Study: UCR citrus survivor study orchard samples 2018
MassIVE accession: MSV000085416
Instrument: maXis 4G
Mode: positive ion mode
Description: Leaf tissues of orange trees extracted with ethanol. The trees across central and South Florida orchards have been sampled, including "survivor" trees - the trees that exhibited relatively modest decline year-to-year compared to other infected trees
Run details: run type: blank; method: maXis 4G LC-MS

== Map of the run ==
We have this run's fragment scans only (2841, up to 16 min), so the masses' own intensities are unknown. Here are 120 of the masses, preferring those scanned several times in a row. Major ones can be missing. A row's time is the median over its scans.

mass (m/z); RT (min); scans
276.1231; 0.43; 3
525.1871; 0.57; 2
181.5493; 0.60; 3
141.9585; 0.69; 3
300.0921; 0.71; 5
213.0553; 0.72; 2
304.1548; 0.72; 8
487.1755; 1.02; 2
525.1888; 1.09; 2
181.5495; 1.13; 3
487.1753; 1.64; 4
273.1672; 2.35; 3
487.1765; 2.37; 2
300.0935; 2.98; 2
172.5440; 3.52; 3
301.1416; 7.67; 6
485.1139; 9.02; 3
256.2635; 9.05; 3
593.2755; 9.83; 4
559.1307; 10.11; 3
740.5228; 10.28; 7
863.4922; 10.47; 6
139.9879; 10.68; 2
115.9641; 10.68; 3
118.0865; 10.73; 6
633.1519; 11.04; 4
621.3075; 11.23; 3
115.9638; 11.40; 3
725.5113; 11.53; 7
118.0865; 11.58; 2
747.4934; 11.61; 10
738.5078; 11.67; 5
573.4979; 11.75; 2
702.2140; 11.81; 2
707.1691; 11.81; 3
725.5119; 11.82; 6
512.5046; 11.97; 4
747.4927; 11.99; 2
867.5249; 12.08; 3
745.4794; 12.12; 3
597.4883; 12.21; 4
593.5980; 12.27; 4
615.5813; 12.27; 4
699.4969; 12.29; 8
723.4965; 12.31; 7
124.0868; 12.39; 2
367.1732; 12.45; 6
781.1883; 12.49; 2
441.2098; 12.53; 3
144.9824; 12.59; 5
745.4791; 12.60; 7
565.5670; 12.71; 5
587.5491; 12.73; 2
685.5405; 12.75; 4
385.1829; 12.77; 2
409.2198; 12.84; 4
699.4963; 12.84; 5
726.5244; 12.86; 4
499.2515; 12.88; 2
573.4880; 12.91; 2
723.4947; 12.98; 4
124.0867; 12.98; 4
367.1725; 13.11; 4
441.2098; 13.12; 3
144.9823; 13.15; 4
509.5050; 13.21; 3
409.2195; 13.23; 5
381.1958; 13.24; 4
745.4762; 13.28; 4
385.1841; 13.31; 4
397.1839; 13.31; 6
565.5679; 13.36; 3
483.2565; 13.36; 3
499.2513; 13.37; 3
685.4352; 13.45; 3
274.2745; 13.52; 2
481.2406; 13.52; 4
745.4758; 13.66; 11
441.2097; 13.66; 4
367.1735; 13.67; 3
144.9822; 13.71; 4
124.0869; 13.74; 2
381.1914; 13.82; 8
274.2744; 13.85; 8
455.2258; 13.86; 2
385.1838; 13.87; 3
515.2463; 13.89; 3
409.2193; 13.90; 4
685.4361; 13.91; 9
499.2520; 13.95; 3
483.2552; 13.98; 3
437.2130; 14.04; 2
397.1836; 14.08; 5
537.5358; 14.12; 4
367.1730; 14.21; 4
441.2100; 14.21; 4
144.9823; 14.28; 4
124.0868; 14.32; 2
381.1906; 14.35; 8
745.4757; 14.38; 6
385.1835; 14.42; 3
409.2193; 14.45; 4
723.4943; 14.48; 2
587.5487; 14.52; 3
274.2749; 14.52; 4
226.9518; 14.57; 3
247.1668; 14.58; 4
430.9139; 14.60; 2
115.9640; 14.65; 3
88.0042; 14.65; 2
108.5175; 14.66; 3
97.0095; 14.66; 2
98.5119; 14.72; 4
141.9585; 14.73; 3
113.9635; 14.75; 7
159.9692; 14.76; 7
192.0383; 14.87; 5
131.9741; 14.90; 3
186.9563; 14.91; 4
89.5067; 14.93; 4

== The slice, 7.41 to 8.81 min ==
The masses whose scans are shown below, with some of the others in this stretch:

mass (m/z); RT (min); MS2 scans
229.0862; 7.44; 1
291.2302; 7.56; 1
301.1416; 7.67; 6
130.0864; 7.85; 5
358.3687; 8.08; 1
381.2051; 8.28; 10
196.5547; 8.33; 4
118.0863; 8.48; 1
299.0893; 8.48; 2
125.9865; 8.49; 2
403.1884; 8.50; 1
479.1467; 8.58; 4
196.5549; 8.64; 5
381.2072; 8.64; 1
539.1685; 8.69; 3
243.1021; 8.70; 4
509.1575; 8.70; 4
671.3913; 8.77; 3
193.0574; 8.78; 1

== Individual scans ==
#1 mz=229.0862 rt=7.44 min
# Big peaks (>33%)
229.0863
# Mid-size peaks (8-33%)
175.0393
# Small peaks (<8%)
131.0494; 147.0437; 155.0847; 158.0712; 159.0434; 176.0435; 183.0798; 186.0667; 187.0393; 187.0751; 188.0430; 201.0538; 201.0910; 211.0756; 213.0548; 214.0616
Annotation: Ion formula C14H13O3+; adduct and structure open. (p = 1.00).
Fragment ions: 131.0494 C9H7O+ (C5H6O2 lost); 147.0437 C9H7O2+ (C5H6O lost); 155.0847 C12H11+ (C2H2O3 lost); 159.0434 C10H7O2+ (C4H6O lost); 175.0393 C10H7O3+ (C4H6 lost); 183.0798 C13H11O+ (CH2O2 lost); 187.0393 C11H7O3+ (C3H6 lost); 187.0751 C12H11O2+ (C2H2O lost); 201.0538 C12H9O3+ (C2H4 lost); 201.0910 C13H13O2+ (CO lost); 211.0756 C14H11O2+ (H2O lost); 213.0548 C13H9O3+ (CH4 lost); 214.0616 C13H10O3+•; 229.0863 C14H13O3+ (precursor)

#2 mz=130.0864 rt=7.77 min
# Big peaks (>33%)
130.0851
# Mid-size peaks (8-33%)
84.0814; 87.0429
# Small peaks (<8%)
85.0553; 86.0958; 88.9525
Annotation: Likely formula C6H11NO2 ([M+H]+, ion C6H12NO2+). (p = 0.92). Likely class: Carboxylic acids and derivatives.
Ranked candidates for C6H11NO2 [M+H]+: 16% 2-(aziridin-1-yl)-2-methylpropanoic acid, CC(C)(C(=O)O)N1CC1 (in silico); 84% other
Fragment ions: 84.0814 C5H10N+ (CH2O2 lost); 86.0958 C5H12N+ (CO2 lost); 130.0851 C6H12NO2+ (precursor)

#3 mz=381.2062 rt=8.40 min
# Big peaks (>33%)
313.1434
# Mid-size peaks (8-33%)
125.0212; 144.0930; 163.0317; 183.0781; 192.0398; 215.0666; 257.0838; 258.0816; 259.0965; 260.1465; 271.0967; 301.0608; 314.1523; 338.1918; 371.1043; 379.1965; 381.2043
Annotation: Tentative composition C24H29O4+. (p = 0.55).
Fragment ions: 259.0965 C15H15O4+; 271.0967 C16H15O4+; 313.1434 C19H21O4+ (C5H8 lost); 314.1523 C19H22O4+•; 381.2043 C24H29O4+ (precursor)

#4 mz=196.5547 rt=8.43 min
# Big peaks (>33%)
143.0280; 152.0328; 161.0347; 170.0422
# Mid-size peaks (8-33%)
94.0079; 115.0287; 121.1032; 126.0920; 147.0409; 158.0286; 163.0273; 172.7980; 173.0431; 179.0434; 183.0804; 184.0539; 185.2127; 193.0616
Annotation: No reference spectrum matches. No confident formula.

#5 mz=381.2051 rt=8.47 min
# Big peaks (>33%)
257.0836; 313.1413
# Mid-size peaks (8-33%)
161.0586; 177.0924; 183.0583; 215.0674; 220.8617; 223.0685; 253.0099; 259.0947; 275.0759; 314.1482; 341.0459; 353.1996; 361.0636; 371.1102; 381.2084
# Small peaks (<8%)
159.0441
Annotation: Tentative composition C24H29O4+. A better scan would help confirm this.

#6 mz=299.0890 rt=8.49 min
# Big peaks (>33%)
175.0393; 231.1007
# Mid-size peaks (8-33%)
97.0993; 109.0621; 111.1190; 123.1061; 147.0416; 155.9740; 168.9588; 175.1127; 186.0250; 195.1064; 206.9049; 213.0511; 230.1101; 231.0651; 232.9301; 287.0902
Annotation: Tentative composition C15H16NaO5+. A better scan would help confirm this. (p = 0.73).
Fragment ions: 109.0621 C5H10NaO+; 147.0416 C7H8NaO2+; 175.0393 C10H7O3+; 213.0511 C11H10NaO3+ (C4H6O2 lost); 231.0651 C13H11O4+ (C2H5NaO lost); 231.1007 C14H15O3+ (CHNaO2 lost)

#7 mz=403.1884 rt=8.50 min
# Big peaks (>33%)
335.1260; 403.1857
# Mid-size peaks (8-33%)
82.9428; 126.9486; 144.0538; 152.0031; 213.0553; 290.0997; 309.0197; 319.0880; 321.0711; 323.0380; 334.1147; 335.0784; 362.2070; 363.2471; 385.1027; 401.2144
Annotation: Tentative composition C24H28NaO4+. Much of the strong signal is not assigned to this ion.

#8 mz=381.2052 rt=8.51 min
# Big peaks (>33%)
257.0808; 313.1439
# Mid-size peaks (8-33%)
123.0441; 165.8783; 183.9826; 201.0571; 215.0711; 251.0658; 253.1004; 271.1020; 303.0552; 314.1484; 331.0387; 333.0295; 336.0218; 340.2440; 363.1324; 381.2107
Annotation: Tentative composition C24H29O4+. (p = 0.54).
Ranked candidates for C24H28O4 [M+H]+: 10% Ponfolin, C=CC(C)(C)Oc1c2c(c(C(C)(C)C=C)c3oc(=O)ccc13)OC(C)(C)C=C2; 4% CC(C)=CCc1cc2c(O)c3c(c(CC=C(C)C)c2oc1=O)OC(C)(C)C=C3; 4% CC(C)=CCCC(C)=CCc1cc(C=Cc2cc(O)cc(O)c2)cc(O)c1O; 82% other
Fragment ions: 123.0441 C7H7O2+; 215.0711 C13H11O3+; 257.0808 C15H13O4+; 313.1439 C19H21O4+ (C5H8 lost)

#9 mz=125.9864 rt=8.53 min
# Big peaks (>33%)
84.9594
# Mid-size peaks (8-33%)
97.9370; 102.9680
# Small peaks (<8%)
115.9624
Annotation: Probably not a sample metabolite as such: calcium adduct ion, CaC3H4NO2+. (p = 0.74)

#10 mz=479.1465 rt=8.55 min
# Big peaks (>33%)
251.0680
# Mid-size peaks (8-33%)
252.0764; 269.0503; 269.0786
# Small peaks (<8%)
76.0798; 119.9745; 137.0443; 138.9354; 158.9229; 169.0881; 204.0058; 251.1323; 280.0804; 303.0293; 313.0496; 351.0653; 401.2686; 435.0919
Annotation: Tentative composition C28H24NaO6+. A better scan would help confirm this. (p = 0.78).
Fragment ions: 137.0443 C4H9O5+; 251.0680 C14H12NaO3+; 252.0764 C14H13NaO3+•; 269.0786 C14H14NaO4+

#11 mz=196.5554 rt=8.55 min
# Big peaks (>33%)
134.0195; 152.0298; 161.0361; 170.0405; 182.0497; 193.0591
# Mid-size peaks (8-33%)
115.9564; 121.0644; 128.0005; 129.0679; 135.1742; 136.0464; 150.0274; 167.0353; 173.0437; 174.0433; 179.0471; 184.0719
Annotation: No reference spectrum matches. No confident formula.

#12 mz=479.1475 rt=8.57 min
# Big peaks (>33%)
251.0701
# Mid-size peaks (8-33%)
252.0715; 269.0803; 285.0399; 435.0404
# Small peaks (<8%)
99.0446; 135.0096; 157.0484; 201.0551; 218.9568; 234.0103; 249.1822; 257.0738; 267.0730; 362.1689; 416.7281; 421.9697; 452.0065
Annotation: Tentative composition C28H24NaO6+. A better scan would help confirm this. (p = 0.77).
Fragment ions: 99.0446 C5H7O2+; 201.0551 C12H9O3+; 251.0701 C16H11O3+; 269.0803 C16H13O4+; 285.0399 C15H9O6+

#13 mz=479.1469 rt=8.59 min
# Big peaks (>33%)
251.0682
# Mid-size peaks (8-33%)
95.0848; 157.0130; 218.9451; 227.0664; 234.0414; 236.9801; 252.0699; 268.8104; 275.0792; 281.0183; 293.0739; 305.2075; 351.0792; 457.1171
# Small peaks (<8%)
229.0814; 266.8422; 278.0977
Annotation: Tentative composition C28H24NaO6+. A better scan would help confirm this. (p = 0.90).
Fragment ions: 95.0848 C7H11+; 157.0130 C6H5O5+; 251.0682 C14H12NaO3+

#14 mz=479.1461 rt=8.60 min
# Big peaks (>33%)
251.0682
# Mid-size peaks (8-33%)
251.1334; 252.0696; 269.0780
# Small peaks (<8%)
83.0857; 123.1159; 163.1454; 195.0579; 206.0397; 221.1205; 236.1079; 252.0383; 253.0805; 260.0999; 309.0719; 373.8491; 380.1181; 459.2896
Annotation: Tentative composition C28H24NaO6+. A better scan would help confirm this. (p = 0.78).
Fragment ions: 83.0857 C6H11+; 123.1159 C9H15+; 251.0682 C14H12NaO3+; 269.0780 C14H14NaO4+; 309.0719 C16H14NaO5+

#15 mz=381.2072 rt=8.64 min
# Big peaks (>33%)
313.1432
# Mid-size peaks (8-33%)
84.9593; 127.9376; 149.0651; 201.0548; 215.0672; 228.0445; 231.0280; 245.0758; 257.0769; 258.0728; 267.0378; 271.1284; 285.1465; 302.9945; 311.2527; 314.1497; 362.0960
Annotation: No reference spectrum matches. No confident formula. Neutral losses: C5H8 to 313.1432.

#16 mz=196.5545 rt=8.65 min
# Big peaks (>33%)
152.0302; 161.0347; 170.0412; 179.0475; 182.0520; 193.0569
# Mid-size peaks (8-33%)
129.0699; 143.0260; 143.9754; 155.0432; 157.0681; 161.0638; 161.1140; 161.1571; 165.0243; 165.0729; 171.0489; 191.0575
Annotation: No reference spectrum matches. No confident formula.

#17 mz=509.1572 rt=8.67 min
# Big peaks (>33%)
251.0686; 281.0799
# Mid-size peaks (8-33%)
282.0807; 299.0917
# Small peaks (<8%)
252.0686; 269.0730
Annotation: Likely formula C29H26O7 ([M+Na]+, ion C29H26NaO7+). A better scan would help confirm this. (p = 0.86).
Fragment ions: 251.0686 C14H12NaO3+; 281.0799 C17H13O4+; 299.0917 C17H15O5+

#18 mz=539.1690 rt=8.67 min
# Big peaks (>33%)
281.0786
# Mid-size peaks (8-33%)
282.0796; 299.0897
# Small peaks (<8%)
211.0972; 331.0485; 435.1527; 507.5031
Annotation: Tentative composition C30H28NaO8+. (p = 0.85).
Fragment ions: 211.0972 C11H15O4+; 281.0786 C15H14NaO4+

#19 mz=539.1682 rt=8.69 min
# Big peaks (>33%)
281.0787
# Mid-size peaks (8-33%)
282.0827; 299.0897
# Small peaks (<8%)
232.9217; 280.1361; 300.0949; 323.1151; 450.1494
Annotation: Ion formula C30H28NaO8+; adduct and structure open. A better scan would help confirm this. (p = 0.97).
Fragment ions: 281.0787 C15H14NaO4+

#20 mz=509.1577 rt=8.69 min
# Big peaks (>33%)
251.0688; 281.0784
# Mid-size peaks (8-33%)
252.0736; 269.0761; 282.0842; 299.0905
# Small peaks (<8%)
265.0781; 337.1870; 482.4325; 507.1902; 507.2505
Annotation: Likely formula C29H26O7 ([M+Na]+, ion C29H26NaO7+). A better scan would help confirm this. (p = 0.85).
Fragment ions: 281.0784 C15H14NaO4+; 299.0905 C17H15O5+

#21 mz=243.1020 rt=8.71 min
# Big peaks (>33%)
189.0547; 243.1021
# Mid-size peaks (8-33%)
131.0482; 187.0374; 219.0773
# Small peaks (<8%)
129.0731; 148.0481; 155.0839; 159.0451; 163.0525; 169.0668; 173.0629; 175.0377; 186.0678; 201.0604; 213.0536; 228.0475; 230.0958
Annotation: Ion formula C15H15O3+; adduct and structure open. (p = 0.99).
Ranked candidates for C15H16O4 [M+H-H2O]+: 20% Auraptenol, C=C(C)C(O)Cc1c(OC)ccc2ccc(=O)oc12; 9% Micromarin F, COc1ccc2ccc(=O)oc2c1CC=C(C)CO; 3% Isomeranzin, COc1ccc2ccc(=O)oc2c1CC(=O)C(C)C; 68% other
Fragment ions: 131.0482 C9H7O+; 189.0547 C11H9O3+ (C4H6 lost); 213.0536 C13H9O3+ (C2H6 lost); 243.1021 C15H15O3+ (precursor)

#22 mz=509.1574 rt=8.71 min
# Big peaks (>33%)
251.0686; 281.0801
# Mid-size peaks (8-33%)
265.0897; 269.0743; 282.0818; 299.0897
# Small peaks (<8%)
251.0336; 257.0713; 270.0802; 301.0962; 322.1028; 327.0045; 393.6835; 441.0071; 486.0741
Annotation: Likely formula C29H26O7 ([M+Na]+, ion C29H26NaO7+). A better scan would help confirm this. (p = 0.86).
Fragment ions: 251.0686 C14H12NaO3+; 281.0801 C17H13O4+

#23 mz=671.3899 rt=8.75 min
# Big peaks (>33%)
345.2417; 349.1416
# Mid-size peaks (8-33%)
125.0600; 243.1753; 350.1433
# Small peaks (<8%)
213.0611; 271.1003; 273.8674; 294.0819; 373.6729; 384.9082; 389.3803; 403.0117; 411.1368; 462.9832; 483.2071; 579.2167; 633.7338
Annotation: [M+H]+ of C38H50N6O5; a weak lead is COc1ccc(C23CCC(CN(C(=O)C4CCC(OC(=O)N5CC(O)C5)CC4)c4nccc(-c5cnn(C(C)C)c5)n4)(CC2)CC3)cc1C or something close to it. A better scan would help confirm this. (p = 0.51).
Fragment ions: 125.0600 C7H9O2+; 213.0611 C7H9N4O4+; 243.1753 C17H23O+; 294.0819 C11H12N5O5+; 345.2417 C22H33O3+

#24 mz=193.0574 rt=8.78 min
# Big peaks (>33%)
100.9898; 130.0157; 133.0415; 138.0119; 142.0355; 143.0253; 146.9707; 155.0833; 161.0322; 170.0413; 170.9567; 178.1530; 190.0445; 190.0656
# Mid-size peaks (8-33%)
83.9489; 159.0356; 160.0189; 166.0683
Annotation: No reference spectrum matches. No confident formula. Neutral losses: CH4O to 161.0322.

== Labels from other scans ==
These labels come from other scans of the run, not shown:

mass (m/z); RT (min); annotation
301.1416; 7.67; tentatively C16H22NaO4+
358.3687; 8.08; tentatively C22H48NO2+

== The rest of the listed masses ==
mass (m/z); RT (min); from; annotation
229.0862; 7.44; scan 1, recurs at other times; C14H13O3+ (perhaps background, or a peak's tail)
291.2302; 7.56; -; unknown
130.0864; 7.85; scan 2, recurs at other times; probably C6H11NO2 [M+H]+ (perhaps background, or a peak's tail)
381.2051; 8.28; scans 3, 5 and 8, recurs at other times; tentatively C24H29O4+ (perhaps background, or a peak's tail)
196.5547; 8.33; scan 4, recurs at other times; unknown (perhaps background, or a peak's tail)
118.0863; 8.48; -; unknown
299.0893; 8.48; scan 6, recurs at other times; tentatively C15H16NaO5+ (perhaps background, or a peak's tail)
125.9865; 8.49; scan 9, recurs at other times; probably a calcium adduct ion (perhaps background, or a peak's tail)
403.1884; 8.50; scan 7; tentatively C24H28NaO4+ (the spectrum may be mixed)
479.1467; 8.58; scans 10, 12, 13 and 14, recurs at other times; tentatively C28H24NaO6+ (perhaps background, or a peak's tail)
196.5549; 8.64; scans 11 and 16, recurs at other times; unknown (perhaps background, or a peak's tail)
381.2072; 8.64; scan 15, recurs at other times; unknown (perhaps background, or a peak's tail)
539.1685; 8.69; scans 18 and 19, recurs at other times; tentatively C30H28NaO8+ (perhaps background, or a peak's tail)
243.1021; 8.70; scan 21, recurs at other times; C15H15O3+ (perhaps background, or a peak's tail)
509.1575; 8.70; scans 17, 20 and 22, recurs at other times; probably C29H26O7 [M+Na]+ (perhaps background, or a peak's tail)
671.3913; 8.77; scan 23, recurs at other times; tentatively COc1ccc(C23CCC(CN(C(=O)C4CCC(OC(=O)N5CC(O)C5)CC4)c4nccc(-c5cnn(C(C)C)c5)n4)(CC2)CC3)cc1C or an isomer, C38H50N6O5 [M+H]+ (perhaps background, or a peak's tail)
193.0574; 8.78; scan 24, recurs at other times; unknown (perhaps background, or a peak's tail)